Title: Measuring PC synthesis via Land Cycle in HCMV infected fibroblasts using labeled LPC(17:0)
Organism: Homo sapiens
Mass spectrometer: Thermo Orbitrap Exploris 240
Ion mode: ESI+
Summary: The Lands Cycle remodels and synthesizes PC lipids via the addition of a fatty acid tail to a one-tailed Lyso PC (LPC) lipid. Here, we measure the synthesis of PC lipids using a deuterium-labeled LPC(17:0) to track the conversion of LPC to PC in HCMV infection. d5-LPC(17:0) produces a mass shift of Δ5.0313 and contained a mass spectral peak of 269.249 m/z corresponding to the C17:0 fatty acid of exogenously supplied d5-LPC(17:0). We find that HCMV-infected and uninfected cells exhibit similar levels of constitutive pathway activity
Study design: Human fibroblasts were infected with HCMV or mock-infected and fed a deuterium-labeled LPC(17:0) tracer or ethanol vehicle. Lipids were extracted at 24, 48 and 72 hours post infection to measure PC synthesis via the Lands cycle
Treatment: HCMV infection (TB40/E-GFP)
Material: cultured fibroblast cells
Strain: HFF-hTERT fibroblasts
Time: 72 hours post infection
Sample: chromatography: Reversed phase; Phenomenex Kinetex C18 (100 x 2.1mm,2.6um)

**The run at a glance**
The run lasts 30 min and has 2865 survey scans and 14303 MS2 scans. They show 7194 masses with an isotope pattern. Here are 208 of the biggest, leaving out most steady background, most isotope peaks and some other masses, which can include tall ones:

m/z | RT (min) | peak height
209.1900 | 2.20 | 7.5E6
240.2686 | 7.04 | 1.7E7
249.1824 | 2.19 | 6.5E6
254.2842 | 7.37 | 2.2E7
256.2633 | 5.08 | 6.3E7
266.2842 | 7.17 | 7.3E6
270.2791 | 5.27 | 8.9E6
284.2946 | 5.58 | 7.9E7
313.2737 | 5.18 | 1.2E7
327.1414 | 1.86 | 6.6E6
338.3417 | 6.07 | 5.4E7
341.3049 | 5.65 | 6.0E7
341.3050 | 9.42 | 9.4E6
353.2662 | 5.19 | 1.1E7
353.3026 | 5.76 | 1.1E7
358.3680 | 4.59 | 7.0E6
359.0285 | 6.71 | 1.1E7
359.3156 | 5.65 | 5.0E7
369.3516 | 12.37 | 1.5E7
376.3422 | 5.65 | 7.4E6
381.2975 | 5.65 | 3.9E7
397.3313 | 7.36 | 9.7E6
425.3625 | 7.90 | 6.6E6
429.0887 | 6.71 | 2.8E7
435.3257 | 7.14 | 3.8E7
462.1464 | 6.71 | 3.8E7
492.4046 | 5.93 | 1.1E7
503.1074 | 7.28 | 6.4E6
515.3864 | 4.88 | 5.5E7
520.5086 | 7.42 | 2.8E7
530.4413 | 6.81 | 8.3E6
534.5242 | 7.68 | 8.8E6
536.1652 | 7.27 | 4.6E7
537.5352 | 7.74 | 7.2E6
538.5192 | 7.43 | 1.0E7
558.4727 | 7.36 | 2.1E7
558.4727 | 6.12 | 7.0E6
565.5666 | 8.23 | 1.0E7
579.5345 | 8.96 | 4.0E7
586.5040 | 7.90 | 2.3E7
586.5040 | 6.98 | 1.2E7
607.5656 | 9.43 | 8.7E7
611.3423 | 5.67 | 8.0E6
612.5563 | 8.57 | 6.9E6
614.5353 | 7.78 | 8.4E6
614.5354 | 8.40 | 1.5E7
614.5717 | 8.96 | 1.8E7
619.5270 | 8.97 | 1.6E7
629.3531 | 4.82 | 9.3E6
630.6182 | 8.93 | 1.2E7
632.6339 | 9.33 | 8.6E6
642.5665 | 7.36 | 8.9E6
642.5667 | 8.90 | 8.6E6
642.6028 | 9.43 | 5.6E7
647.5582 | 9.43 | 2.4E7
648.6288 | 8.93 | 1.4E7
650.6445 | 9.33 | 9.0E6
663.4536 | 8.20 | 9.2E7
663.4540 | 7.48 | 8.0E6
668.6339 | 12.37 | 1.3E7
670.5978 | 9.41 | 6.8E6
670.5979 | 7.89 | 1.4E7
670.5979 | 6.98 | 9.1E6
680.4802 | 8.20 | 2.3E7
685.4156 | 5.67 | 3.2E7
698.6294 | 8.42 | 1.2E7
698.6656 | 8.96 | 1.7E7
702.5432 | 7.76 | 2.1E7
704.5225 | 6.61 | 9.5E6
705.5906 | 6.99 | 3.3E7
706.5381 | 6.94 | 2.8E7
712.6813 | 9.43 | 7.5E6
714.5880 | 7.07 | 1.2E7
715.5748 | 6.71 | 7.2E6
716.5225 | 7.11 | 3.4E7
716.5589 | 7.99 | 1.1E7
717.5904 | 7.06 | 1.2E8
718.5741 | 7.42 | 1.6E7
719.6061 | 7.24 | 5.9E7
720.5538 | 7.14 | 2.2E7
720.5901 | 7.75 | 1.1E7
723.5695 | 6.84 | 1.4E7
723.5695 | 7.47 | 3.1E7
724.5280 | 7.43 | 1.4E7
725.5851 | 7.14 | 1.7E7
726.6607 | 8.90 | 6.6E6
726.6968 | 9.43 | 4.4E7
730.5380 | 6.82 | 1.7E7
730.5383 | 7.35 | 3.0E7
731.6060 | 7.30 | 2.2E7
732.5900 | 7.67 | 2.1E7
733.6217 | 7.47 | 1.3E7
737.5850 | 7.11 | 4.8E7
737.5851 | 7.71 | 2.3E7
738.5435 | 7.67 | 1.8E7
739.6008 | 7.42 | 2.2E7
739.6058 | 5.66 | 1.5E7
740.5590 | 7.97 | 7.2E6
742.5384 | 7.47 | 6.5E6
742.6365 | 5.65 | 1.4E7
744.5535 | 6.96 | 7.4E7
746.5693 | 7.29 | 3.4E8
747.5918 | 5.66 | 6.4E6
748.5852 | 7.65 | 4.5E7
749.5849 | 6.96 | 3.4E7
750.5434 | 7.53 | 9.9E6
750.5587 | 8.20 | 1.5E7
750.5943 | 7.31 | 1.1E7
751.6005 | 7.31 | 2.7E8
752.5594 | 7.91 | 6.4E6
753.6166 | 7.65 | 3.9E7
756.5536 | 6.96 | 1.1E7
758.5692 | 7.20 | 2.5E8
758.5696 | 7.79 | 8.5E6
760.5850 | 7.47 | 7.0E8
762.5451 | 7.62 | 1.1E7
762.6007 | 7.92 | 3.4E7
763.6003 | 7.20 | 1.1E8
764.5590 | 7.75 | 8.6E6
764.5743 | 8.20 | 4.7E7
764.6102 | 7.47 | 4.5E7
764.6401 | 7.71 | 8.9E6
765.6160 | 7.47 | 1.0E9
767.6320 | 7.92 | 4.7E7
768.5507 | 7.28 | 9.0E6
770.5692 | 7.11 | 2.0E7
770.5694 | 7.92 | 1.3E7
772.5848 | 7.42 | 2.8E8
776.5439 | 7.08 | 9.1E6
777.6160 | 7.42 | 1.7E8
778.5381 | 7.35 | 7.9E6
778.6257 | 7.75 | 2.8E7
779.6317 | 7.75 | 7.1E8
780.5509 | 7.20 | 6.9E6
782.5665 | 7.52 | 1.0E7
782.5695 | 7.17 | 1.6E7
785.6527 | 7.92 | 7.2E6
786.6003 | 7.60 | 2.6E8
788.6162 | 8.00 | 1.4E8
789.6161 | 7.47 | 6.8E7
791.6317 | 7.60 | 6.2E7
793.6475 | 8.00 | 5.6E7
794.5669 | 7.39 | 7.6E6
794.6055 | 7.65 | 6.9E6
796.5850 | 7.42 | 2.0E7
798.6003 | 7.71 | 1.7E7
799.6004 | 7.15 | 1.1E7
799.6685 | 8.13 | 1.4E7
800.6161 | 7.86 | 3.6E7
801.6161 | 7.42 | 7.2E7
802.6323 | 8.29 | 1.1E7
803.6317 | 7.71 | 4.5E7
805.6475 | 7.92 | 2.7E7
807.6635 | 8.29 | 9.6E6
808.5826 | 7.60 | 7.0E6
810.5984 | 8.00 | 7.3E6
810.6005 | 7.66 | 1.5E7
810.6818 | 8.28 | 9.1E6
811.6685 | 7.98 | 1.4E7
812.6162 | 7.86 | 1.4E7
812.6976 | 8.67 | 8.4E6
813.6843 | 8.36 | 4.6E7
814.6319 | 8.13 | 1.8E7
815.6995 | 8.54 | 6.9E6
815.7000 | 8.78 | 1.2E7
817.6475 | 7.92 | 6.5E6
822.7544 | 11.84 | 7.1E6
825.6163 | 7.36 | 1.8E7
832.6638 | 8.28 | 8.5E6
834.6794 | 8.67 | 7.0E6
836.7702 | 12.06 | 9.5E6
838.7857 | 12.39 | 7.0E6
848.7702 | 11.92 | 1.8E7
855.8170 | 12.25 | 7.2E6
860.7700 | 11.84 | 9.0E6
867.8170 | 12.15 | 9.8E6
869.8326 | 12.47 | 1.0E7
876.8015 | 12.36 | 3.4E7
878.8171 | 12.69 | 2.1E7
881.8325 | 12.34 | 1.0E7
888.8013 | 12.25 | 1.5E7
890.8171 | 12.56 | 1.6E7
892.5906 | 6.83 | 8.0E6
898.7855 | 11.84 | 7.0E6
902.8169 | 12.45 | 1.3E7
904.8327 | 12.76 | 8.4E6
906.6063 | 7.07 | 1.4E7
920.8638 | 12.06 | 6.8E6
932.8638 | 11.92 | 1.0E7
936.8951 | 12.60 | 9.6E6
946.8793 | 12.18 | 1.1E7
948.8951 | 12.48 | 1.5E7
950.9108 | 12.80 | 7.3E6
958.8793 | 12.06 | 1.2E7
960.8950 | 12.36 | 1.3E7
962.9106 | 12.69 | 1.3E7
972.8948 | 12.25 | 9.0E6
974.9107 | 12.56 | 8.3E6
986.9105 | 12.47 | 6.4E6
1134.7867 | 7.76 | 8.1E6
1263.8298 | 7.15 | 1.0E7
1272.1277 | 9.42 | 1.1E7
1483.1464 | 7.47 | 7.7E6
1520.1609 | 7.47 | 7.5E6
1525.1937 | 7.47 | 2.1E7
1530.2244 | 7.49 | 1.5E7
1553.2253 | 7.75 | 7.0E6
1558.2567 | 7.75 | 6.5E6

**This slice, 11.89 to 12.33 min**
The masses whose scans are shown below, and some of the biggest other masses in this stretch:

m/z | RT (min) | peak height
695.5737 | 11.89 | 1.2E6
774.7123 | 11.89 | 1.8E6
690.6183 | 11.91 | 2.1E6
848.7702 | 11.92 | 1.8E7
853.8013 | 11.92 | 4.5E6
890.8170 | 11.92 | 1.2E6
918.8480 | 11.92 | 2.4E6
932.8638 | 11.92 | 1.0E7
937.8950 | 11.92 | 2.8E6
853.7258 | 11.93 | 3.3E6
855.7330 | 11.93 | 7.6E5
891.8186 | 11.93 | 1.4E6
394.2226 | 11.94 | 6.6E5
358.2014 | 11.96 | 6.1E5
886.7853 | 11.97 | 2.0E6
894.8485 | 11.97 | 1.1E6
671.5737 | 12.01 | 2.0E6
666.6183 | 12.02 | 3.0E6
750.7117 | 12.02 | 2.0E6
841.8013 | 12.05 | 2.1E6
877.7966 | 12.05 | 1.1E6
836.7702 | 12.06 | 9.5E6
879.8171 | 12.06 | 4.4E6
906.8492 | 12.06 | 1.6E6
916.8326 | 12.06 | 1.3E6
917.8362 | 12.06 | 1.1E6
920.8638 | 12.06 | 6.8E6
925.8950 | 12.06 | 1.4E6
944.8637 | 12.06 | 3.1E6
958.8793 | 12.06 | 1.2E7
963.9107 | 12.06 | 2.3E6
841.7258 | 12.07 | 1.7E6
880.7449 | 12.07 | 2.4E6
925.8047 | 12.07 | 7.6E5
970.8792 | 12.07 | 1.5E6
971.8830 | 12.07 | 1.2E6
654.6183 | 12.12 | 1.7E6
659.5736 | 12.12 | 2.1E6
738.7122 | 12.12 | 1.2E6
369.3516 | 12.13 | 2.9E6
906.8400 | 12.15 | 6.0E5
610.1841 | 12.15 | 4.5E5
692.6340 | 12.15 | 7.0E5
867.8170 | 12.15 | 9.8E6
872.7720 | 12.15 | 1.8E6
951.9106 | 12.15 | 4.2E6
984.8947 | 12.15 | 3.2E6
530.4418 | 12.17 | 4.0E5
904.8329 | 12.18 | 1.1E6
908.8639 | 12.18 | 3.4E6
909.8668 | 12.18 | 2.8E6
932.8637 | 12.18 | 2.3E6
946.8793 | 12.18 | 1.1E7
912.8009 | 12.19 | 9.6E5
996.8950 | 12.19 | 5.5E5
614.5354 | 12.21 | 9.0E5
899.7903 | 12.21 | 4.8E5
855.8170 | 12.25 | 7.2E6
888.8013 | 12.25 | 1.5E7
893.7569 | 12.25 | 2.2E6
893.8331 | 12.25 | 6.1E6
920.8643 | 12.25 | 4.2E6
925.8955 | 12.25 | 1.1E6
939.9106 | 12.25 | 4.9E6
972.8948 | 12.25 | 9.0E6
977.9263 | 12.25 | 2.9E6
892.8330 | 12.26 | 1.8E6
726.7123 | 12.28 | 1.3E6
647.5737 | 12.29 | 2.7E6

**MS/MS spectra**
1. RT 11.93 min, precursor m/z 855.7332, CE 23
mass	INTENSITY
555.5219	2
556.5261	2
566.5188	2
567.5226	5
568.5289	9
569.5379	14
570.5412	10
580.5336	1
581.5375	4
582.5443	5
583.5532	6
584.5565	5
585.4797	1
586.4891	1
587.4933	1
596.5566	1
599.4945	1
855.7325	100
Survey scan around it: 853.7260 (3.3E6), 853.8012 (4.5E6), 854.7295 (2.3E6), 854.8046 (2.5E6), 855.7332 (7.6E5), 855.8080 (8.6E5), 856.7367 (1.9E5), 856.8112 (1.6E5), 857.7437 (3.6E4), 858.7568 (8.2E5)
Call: Tentative composition C53H98NaO6+. What was isolated is the M+2 isotope of that ion. The spectrum may be mixed.

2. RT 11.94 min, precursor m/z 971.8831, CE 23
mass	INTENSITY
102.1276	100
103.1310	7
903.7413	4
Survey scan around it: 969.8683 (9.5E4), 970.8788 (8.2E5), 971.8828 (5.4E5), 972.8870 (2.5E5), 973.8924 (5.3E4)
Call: Ion formula C62H116NO6+; adduct and structure open. What was isolated is the M+1 isotope of that ion.

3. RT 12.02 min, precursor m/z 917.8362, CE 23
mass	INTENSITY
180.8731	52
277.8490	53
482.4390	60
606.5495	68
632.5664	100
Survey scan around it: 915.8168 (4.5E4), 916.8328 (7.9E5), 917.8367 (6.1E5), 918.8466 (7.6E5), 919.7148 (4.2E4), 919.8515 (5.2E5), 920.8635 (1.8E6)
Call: Tentative composition C58H110NO6+. What was isolated is the M+1 isotope of that ion.

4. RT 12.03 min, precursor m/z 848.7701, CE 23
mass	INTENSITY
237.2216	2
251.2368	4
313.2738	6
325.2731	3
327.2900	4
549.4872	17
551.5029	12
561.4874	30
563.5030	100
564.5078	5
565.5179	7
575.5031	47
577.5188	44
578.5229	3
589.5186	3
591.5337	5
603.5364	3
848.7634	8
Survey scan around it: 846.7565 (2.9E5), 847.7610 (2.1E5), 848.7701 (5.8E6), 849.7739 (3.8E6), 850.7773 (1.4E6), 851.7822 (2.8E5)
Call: triacylglycerol; TG 50:2; C53H98O6; [M+NH4]+.
Peaks: m/z 848.7634 precursor | m/z 591.5337 C38H71O4+ | m/z 577.5188 C37H69O4+ | m/z 575.5031 C37H67O4+ | m/z 565.5179 C36H69O4+ | m/z 563.5030 C36H67O4+ | m/z 561.4874 C36H65O4+ | m/z 551.5029 C35H67O4+ | m/z 549.4872 C35H65O4+ | m/z 327.2900 C20H39O3+ | m/z 313.2738 C19H37O3+ | m/z 251.2368 C17H31O+

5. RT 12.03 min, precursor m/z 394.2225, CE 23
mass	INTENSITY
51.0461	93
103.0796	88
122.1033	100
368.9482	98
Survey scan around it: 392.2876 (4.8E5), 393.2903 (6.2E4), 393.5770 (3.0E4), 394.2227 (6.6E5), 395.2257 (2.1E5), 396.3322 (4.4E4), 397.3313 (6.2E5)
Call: Tentative composition C21H32NO6+. A better scan would help confirm this.

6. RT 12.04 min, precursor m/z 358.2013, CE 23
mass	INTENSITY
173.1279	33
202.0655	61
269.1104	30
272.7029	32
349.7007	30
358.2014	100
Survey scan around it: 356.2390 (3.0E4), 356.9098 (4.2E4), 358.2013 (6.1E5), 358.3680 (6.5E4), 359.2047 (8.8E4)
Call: Tentative composition C21H28NO4+. A better scan would help confirm this.

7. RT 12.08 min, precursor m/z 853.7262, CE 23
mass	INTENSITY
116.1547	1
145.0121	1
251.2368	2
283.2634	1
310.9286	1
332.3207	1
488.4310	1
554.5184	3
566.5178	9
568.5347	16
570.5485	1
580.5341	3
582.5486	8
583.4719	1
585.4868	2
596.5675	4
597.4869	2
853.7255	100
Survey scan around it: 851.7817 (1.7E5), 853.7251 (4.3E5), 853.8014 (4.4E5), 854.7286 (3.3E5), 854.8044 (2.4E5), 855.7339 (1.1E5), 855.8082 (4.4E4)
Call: Comes out with scan 4, and the two masses fit one molecule, C53H98O6, as [M+NH4]+ there and [M+Na]+ here. So this ion is probably C53H98NaO6+.

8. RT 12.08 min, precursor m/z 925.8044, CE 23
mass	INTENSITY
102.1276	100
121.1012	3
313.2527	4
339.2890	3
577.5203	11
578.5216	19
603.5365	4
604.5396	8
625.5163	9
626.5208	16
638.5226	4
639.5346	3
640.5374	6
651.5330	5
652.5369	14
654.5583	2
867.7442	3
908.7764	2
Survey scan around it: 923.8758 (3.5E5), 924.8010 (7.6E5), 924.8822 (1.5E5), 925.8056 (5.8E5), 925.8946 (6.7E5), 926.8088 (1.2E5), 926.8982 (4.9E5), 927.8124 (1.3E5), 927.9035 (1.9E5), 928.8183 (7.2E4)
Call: Ion formula C59H106NO6+; adduct and structure open. What was isolated is the M+1 isotope of that ion. The spectrum may be mixed.

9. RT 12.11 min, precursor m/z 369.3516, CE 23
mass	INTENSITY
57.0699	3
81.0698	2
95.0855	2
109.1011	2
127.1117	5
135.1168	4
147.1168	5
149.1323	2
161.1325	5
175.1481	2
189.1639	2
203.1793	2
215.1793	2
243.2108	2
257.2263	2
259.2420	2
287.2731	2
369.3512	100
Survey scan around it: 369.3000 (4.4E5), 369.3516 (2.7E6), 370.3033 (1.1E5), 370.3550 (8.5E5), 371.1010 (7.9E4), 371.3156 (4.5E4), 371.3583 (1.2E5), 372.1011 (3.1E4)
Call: Ion formula C27H45+; adduct and structure open. May be an in-source fragment.
Peaks: m/z 369.3512 precursor | m/z 287.2731 C21H35+ (C6H10 lost) | m/z 259.2420 C19H31+ | m/z 257.2263 C19H29+ | m/z 243.2108 C18H27+ | m/z 215.1793 C16H23+ | m/z 203.1793 C15H23+ | m/z 189.1639 C14H21+ | m/z 175.1481 C13H19+ | m/z 161.1325 C12H17+ | m/z 149.1323 C11H17+ | m/z 147.1168 C11H15+ | m/z 135.1168 C10H15+ | m/z 109.1011 C8H13+ | m/z 95.0855 C7H11+ | m/z 81.0698 C6H9+ | m/z 57.0699 C4H9+

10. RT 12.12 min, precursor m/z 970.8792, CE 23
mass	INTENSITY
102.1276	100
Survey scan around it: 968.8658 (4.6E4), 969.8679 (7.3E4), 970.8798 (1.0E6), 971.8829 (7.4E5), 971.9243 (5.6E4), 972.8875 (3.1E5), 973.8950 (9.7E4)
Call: Tentative composition C62H116NO6+.

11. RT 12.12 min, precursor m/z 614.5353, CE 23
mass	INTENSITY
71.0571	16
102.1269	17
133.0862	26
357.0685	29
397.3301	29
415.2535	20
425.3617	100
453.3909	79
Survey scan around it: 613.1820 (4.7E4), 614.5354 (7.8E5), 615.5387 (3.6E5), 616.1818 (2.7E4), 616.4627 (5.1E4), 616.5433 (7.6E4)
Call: Ion C36H72NO6+, likely [M+NH4]+ of C36H68O6; structure open. A better scan would help confirm this.
Peaks: m/z 425.3617 C26H49O4+ | m/z 397.3301 C24H45O4+

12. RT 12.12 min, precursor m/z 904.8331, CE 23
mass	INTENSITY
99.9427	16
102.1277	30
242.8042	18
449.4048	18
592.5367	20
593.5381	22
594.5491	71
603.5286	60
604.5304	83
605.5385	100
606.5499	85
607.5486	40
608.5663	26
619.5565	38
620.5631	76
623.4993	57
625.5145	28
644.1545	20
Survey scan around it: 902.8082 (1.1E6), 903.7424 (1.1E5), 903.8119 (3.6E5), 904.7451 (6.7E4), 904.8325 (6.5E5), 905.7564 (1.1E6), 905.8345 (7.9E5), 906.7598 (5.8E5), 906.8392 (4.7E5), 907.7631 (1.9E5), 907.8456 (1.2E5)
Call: Ion formula C57H110NO6+; adduct and structure open.

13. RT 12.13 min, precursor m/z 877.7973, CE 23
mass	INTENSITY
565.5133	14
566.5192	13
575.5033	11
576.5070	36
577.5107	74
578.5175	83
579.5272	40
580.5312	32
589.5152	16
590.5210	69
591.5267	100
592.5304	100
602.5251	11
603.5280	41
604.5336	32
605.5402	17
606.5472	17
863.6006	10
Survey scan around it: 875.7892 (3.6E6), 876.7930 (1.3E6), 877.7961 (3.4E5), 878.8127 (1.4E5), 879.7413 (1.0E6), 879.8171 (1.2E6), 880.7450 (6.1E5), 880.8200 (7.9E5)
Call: Ion formula C54H105N2O6+; adduct and structure open. This ion alone may not settle the call.

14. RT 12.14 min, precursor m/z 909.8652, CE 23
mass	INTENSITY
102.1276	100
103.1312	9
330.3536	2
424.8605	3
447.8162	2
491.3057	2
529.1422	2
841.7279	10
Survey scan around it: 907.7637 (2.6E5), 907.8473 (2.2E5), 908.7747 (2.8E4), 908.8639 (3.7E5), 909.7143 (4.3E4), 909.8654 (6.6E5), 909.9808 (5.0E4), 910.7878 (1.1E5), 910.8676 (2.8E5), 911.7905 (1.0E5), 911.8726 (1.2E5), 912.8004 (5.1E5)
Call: Ion formula C57H114NO6+; adduct and structure open. What was isolated is the M+1 isotope of that ion.

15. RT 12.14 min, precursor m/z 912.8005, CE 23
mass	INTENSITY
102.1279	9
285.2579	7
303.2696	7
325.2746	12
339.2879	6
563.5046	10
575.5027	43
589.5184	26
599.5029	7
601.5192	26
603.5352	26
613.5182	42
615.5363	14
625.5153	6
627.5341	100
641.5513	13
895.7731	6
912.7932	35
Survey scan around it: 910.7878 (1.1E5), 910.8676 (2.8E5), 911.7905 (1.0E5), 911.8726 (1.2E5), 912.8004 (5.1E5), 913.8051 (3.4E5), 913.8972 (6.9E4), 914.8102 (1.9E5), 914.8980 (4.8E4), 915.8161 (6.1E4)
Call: [M+NH4]+ of TG 55:5, C58H102O6 (rule-based lipid annotation).
Peaks: m/z 912.7932 precursor | m/z 895.7731 C58H103O6+ (NH3 lost) | m/z 641.5513 C42H73O4+ | m/z 627.5341 C41H71O4+ | m/z 615.5363 C40H71O4+ | m/z 613.5182 C40H69O4+ | m/z 603.5352 C39H71O4+ | m/z 601.5192 C39H69O4+ | m/z 599.5029 C39H67O4+ | m/z 589.5184 C38H69O4+ | m/z 575.5027 C37H67O4+ | m/z 563.5046 C36H67O4+ | m/z 285.2579 C21H33+ | m/z 102.1279 C6H16N+

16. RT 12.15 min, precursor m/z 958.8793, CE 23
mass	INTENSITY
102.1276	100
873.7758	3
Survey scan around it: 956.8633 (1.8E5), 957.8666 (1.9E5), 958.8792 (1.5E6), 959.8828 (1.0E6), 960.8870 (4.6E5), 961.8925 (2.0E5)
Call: Tentative composition C61H116NO6+. Likely class: Glycerolipids.

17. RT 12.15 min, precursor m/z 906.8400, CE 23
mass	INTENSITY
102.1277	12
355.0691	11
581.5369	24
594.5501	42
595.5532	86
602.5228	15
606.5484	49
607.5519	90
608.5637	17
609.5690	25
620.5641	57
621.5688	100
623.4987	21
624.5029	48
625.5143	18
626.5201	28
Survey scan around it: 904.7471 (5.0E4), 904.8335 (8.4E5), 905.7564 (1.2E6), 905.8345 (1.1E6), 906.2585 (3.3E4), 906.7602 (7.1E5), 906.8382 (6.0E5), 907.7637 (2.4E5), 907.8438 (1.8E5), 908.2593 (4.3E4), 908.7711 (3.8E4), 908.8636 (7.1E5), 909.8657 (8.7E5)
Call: Tentative composition C57H110NO6+. What was isolated is the M+2 isotope of that ion. The spectrum may be mixed.

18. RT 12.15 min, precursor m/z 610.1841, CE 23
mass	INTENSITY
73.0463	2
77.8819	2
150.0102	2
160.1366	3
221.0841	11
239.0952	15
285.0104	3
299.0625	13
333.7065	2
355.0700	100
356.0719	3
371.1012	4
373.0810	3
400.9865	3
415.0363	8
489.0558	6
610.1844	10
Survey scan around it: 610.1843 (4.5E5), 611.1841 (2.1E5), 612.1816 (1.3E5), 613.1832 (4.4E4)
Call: Likely siloxane background ion.

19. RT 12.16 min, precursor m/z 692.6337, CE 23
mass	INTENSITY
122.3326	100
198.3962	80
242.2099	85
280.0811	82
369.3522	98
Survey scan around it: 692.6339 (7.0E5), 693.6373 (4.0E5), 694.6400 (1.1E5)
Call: Tentative composition C47H82NO2+. Much of the strong signal is not assigned to this ion.

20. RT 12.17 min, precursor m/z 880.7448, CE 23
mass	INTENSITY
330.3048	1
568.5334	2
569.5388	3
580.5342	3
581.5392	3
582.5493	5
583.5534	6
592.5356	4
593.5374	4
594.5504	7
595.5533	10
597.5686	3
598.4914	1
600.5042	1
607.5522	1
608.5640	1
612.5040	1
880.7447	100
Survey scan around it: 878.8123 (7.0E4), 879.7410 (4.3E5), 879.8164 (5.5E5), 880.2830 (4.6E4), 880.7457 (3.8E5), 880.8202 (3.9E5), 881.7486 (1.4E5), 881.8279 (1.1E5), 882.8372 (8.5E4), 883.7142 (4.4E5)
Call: Tentative composition C55H100NaO6+. What was isolated is the M+1 isotope of that ion. The spectrum may be mixed.

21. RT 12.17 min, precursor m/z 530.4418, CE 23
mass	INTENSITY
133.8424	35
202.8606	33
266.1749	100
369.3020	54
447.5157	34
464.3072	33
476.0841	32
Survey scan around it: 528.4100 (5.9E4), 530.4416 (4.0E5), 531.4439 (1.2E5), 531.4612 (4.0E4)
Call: Tentative composition C30H60NO6+. A better scan would help confirm this. Much of the strong signal is not assigned to this ion.

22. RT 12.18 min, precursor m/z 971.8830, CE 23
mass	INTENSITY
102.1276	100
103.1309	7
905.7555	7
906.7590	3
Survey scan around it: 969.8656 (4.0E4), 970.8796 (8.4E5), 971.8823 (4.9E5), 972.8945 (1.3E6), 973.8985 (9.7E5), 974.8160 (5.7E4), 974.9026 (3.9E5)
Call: Ion formula C62H116NO6+; adduct and structure open. What was isolated is the M+1 isotope of that ion.

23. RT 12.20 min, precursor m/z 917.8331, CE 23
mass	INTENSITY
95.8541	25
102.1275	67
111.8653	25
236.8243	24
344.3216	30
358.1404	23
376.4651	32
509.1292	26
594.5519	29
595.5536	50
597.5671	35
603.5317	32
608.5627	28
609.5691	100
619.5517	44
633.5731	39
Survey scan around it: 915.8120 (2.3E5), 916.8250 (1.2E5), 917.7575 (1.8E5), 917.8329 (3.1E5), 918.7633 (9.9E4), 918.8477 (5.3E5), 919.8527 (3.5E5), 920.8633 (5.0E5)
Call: Tentative composition C58H110NO6+. What was isolated is the M+1 isotope of that ion.

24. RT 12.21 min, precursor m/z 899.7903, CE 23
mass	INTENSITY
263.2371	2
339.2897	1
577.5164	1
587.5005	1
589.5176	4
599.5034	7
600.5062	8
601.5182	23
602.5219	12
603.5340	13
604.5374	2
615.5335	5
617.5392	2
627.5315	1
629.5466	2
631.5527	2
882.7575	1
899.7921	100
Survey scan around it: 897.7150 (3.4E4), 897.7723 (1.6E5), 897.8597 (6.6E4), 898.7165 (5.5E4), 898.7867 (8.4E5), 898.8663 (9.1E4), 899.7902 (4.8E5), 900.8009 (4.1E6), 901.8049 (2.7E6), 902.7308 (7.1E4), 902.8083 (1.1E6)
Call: Tentative composition C57H104NO6+.

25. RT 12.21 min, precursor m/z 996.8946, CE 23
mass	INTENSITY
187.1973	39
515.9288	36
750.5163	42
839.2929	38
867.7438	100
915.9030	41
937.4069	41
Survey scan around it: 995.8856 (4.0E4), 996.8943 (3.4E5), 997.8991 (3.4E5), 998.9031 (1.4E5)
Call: Tentative composition C64H118NO6+.

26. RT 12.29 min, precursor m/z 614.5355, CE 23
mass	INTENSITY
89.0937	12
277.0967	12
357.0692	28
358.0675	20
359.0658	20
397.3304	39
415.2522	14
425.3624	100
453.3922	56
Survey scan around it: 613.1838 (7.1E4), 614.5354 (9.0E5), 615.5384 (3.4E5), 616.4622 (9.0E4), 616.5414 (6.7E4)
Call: Ion formula C36H72NO6+; adduct and structure open. A better scan would help confirm this.

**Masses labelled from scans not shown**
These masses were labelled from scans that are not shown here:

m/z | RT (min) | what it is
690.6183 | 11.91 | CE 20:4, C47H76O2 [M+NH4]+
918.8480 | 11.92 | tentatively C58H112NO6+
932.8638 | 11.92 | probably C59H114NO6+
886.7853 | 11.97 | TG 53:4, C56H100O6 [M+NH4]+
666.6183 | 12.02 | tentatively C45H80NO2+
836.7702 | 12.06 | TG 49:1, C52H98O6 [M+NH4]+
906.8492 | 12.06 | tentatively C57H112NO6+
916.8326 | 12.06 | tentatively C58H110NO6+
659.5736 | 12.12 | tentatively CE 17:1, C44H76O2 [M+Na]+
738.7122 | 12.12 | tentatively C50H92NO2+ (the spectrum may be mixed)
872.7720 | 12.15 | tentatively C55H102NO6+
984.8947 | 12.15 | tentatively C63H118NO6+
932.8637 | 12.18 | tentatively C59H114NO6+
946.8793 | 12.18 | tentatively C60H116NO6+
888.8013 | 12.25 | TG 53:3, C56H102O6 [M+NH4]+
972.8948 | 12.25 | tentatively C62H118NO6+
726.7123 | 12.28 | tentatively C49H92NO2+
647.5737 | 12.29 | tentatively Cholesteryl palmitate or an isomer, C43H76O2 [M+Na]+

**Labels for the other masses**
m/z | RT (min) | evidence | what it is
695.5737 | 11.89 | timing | probably [M+Na]+ of the molecule that gives 690.6183 (CE 20:4)
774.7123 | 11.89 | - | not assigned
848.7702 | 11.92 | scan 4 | TG 50:2, C53H98O6 [M+NH4]+
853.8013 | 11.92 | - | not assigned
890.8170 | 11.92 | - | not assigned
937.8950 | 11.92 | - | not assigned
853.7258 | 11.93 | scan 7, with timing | probably [M+Na]+ of the molecule that gives 848.7702 (TG 50:2)
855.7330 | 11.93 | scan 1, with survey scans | probably an isotope peak of 853.7258
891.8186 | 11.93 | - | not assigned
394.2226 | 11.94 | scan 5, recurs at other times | tentatively C21H32NO6+ (perhaps background, or a peak's tail)
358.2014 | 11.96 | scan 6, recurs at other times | tentatively C21H28NO4+ (perhaps background, or a peak's tail)
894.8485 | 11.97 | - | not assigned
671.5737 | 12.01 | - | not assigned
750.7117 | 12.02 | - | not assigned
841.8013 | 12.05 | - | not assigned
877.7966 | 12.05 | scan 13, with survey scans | probably an isotope peak of 874.7857, and not the ion that its scan alone suggests
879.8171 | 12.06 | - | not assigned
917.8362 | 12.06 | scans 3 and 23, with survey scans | probably an isotope peak of 916.8326
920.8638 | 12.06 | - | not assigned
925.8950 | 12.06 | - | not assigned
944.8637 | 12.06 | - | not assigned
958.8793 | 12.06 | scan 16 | tentatively C61H116NO6+
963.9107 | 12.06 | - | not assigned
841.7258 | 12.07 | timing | probably [M+Na]+ of the molecule that gives 836.7702 (TG 49:1)
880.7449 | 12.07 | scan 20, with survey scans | probably an isotope peak of 879.7411
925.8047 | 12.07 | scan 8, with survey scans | probably an isotope peak of 924.8015
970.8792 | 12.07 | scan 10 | tentatively C62H116NO6+
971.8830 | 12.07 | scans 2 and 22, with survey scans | probably an isotope peak of 970.8792
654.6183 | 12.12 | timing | probably [M+NH4]+ of the molecule that gives 659.5736 (tentatively CE 17:1)
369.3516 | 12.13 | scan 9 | C27H45+
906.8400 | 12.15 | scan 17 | perhaps an isotope peak of C57H110NO6+
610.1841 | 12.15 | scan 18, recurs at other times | probably a siloxane background ion (perhaps background, or a peak's tail)
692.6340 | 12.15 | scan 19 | tentatively C47H82NO2+ (the spectrum may be mixed)
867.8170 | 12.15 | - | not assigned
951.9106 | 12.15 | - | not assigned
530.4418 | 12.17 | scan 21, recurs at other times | tentatively C30H60NO6+ (the spectrum may be mixed) (perhaps background, or a peak's tail)
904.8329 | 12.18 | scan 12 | probably C57H110NO6+
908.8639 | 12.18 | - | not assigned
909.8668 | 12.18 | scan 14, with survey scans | probably an isotope peak of 908.8639
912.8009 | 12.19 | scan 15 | TG 55:5, C58H102O6 [M+NH4]+
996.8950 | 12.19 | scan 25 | tentatively C64H118NO6+
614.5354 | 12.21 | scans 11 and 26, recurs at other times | probably C36H68O6 [M+NH4]+ (perhaps background, or a peak's tail)
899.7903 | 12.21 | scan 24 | perhaps an isotope peak of C57H104NO6+
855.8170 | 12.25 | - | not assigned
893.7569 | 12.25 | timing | probably [M+Na]+ of the molecule that gives 888.8013 (TG 53:3)
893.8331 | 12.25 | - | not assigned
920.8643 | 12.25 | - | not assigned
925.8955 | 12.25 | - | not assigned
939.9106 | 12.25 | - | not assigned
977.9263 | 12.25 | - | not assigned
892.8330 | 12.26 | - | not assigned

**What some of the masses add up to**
- At 11.91 min, 2 masses probably come from one molecule, CE 20:4 (C47H76O2): 690.6183 [M+NH4]+ and 695.5737 [M+Na]+.
- At 11.92 min, 2 masses probably come from one molecule, TG 50:2 (C53H98O6): 848.7702 [M+NH4]+ and 853.7258 [M+Na]+.
- At 12.06 min, 2 masses probably come from one molecule, TG 49:1 (C52H98O6): 836.7702 [M+NH4]+ and 841.7258 [M+Na]+.
- At 12.12 min, 2 masses probably come from one molecule, tentatively CE 17:1 (C44H76O2): 659.5736 [M+Na]+ and 654.6183 [M+NH4]+.
- At 12.25 min, 2 masses probably come from one molecule, TG 53:3 (C56H102O6): 888.8013 [M+NH4]+ and 893.7569 [M+Na]+.